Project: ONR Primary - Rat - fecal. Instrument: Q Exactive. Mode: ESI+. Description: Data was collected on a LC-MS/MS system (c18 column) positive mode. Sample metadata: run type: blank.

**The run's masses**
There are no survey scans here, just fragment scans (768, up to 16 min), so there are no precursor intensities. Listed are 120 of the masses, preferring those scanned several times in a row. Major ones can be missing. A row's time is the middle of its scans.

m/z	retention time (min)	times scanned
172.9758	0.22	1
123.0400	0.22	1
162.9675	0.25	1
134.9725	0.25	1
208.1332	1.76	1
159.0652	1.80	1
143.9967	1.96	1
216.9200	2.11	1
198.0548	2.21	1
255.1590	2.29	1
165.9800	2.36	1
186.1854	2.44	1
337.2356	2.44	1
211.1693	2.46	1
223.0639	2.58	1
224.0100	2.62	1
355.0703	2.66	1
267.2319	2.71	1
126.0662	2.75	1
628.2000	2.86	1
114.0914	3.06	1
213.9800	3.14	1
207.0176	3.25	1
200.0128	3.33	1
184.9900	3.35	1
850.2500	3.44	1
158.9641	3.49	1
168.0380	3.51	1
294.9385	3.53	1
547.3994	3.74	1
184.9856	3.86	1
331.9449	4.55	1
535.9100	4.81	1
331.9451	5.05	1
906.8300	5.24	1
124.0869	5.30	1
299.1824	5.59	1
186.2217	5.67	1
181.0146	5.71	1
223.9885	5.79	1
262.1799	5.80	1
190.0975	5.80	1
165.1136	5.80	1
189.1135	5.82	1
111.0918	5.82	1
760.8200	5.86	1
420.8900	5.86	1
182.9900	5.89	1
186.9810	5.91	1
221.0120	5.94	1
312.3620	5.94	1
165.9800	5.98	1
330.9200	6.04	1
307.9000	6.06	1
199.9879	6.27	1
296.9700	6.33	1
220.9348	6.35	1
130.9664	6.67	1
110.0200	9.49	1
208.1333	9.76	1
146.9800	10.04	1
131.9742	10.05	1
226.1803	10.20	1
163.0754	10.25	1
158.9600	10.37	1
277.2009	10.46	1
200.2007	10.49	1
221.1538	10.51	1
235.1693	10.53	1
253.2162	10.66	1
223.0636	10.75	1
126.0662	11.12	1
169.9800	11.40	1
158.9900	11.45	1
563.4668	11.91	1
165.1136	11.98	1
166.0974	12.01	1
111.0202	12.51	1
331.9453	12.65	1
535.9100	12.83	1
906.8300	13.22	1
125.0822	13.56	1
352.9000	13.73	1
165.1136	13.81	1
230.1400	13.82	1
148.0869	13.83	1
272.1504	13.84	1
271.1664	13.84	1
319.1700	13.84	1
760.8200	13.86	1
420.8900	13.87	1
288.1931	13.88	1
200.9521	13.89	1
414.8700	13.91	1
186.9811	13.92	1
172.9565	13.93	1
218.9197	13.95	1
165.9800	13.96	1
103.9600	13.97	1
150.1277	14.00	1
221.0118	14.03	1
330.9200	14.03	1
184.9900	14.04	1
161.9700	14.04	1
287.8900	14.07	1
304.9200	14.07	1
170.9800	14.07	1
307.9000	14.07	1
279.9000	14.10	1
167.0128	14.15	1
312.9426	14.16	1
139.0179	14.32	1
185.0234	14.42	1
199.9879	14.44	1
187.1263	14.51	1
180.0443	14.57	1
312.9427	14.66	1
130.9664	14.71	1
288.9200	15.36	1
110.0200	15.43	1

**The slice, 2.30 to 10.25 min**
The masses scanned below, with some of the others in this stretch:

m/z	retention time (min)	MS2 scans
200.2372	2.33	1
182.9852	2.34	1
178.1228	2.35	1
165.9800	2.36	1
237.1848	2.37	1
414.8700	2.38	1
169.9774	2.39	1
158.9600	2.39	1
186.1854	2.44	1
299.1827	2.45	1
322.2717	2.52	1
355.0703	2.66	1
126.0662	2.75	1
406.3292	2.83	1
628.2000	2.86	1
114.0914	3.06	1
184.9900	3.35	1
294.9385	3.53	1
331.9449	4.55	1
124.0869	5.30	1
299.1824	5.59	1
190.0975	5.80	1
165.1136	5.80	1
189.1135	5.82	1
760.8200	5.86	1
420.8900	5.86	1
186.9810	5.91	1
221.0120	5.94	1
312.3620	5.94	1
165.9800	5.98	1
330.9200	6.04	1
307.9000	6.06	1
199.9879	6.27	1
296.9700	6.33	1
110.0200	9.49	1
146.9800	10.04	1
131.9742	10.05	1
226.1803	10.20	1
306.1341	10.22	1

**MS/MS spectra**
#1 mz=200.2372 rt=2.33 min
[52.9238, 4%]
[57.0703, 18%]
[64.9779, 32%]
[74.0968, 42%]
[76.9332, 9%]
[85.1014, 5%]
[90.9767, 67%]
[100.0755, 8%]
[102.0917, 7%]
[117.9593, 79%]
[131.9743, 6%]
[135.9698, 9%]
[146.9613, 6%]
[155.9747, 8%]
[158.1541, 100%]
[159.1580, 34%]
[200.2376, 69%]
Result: The ion is C13H30N+. Some main peaks are unassigned, so the spectrum may be mixed.

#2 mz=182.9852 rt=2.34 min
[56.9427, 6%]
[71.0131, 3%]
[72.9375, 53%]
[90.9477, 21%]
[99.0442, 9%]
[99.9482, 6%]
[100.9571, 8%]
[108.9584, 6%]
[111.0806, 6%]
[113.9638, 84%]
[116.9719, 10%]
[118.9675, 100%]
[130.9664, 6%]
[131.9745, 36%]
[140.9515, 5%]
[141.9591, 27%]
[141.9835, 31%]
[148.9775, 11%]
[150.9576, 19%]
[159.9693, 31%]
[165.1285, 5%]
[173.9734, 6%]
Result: Reads as inorganic or metal-containing ion.

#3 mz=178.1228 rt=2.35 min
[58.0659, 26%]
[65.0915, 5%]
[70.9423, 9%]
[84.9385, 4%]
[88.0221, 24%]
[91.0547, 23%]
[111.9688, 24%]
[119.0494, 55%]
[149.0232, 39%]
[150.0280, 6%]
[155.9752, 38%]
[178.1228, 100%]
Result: The ion is C11H16NO+. This scan alone may not settle the call.

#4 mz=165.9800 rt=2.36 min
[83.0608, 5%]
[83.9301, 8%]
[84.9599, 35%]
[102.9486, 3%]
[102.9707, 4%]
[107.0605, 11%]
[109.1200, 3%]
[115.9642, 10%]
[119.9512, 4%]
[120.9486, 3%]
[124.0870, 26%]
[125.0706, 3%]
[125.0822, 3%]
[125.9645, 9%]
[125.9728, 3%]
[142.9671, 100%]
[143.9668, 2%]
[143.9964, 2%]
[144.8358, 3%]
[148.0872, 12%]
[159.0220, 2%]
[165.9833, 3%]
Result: Reads as inorganic or metal-containing ion. This scan alone may not settle the call.

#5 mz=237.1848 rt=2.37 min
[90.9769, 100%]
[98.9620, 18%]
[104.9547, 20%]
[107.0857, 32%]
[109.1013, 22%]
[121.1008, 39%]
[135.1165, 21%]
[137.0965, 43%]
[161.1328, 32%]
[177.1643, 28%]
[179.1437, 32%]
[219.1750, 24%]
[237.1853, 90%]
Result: C15H25O2+; most likely C15H24O2 as [M+H]+. No structure assigned.
Ranked candidates for C15H24O2 [M+H]+: 32% Isoacoron, CC1CCC2(CC1=O)C(C)CC(=O)C2C(C)C | 3% CC(=O)CCC=C(C)CC1CC(C)(C)CC1=O | 65% not listed
Fragment ions: 237.1853 C15H25O2+ (precursor) | 219.1750 C15H23O+ (H2O lost) | 179.1437 C12H19O+ (C3H6O lost) | 177.1643 C13H21+ (C2H4O2 lost) | 161.1328 C12H17+ (C3H8O2 lost) | 137.0965 C9H13O+ (C6H12O lost) | 135.1165 C10H15+ (C5H10O2 lost) | 121.1008 C9H13+ (C6H12O2 lost) | 109.1013 C8H13+ (C7H12O2 lost) | 107.0857 C8H11+ (C7H14O2 lost)

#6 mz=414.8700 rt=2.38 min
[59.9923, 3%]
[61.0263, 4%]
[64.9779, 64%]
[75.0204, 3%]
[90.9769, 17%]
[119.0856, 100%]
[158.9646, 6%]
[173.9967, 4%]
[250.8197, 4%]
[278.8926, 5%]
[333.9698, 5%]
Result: Reads as inorganic or metal-containing ion.

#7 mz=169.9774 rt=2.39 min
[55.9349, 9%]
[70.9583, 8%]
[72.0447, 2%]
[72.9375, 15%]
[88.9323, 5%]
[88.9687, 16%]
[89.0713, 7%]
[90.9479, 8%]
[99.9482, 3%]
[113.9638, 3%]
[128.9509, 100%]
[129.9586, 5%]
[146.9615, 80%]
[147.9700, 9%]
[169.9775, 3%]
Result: Reads as inorganic or metal-containing ion.

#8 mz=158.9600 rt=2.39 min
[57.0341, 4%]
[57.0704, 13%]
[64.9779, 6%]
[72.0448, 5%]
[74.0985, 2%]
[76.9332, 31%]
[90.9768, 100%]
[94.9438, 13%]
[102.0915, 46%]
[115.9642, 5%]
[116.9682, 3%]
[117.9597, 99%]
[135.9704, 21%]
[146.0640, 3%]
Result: Reads as inorganic or metal-containing ion.

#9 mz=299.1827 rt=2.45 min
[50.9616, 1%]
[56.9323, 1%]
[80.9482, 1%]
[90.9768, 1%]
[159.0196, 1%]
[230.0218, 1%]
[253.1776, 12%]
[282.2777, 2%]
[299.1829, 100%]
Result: C14H28NaO5+; most likely C14H28O5 as [M+Na]+. No structure assigned. Another ion of the same compound would help confirm this.
Fragment ions: 299.1829 C14H28NaO5+ (precursor) | 253.1776 C13H26NaO3+ (CH2O2 lost)

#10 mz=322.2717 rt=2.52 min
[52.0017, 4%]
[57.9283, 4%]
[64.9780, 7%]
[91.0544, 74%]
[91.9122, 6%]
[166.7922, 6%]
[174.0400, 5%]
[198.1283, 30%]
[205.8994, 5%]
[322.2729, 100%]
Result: The ion is C18H37NNaO2+. Another ion of the same compound would help confirm this.
Fragment ions: 322.2729 C18H37NNaO2+ (precursor) | 91.0544 C7H7+

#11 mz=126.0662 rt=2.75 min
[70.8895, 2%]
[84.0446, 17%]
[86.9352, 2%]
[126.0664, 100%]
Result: C5H8N3O+; most likely C5H7N3O as [M+H]+. No structure assigned.
Ranked candidates for C5H7N3O [M+H]+: 41% 2-amino-4-hydroxy-6-methylpyrimidine, Cc1cc(O)nc(N)n1 | 59% not listed
Fragment ions: 126.0664 C5H8N3O+ (precursor) | 84.0446 C4H6NO+ (CH2N2 lost)

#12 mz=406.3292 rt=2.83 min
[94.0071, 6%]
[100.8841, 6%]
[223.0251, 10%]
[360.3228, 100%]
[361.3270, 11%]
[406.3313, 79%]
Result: The ion is C23H45NNaO3+. Another ion of the same compound would help confirm this.
Fragment ions: 406.3313 C23H45NNaO3+ (precursor) | 360.3228 C22H43NNaO+ (CH2O2 lost)

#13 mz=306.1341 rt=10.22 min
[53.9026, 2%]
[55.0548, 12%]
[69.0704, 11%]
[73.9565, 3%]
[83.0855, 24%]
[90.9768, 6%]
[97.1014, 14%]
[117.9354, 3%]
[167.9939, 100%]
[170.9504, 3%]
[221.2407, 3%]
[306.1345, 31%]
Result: Ion formula probably C17H24NS2+.
Fragment ions: 306.1345 C17H24NS2+ (precursor) | 167.9939 C7H6NS2+ (C10H18 lost) | 97.1014 C7H13+ | 83.0855 C6H11+ | 69.0704 C5H9+ | 55.0548 C4H7+

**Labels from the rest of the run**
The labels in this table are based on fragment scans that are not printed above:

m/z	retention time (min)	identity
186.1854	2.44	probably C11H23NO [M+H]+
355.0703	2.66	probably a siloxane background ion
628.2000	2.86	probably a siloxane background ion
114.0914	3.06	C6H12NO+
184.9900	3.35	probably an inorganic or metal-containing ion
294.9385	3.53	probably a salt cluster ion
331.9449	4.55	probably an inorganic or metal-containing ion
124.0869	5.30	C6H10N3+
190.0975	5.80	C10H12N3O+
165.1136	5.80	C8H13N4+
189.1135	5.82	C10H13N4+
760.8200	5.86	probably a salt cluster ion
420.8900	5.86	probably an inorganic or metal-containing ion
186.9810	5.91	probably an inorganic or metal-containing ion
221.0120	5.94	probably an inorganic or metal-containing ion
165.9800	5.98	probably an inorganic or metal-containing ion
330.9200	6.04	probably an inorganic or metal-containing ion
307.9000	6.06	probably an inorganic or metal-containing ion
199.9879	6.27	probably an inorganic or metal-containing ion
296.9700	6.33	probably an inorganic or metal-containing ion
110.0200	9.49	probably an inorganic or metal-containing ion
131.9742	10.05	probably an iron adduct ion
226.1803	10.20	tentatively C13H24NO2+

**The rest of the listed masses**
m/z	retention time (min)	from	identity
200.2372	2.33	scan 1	probably C13H30N+ (the spectrum may be mixed)
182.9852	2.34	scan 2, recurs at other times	probably an inorganic or metal-containing ion (perhaps background, or a peak's tail)
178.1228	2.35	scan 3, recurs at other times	probably C11H16NO+ (perhaps background, or a peak's tail)
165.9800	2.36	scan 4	probably an inorganic or metal-containing ion
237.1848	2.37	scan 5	probably C15H24O2 [M+H]+
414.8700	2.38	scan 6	probably an inorganic or metal-containing ion
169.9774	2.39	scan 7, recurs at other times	probably an inorganic or metal-containing ion (perhaps background, or a peak's tail)
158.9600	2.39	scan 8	probably an inorganic or metal-containing ion
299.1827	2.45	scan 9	probably C14H28O5 [M+Na]+
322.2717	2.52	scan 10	probably C18H37NNaO2+
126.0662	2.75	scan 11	probably C5H7N3O [M+H]+
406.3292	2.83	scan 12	probably C23H45NNaO3+
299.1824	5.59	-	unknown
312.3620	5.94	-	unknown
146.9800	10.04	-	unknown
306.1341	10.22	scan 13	tentatively C17H24NS2+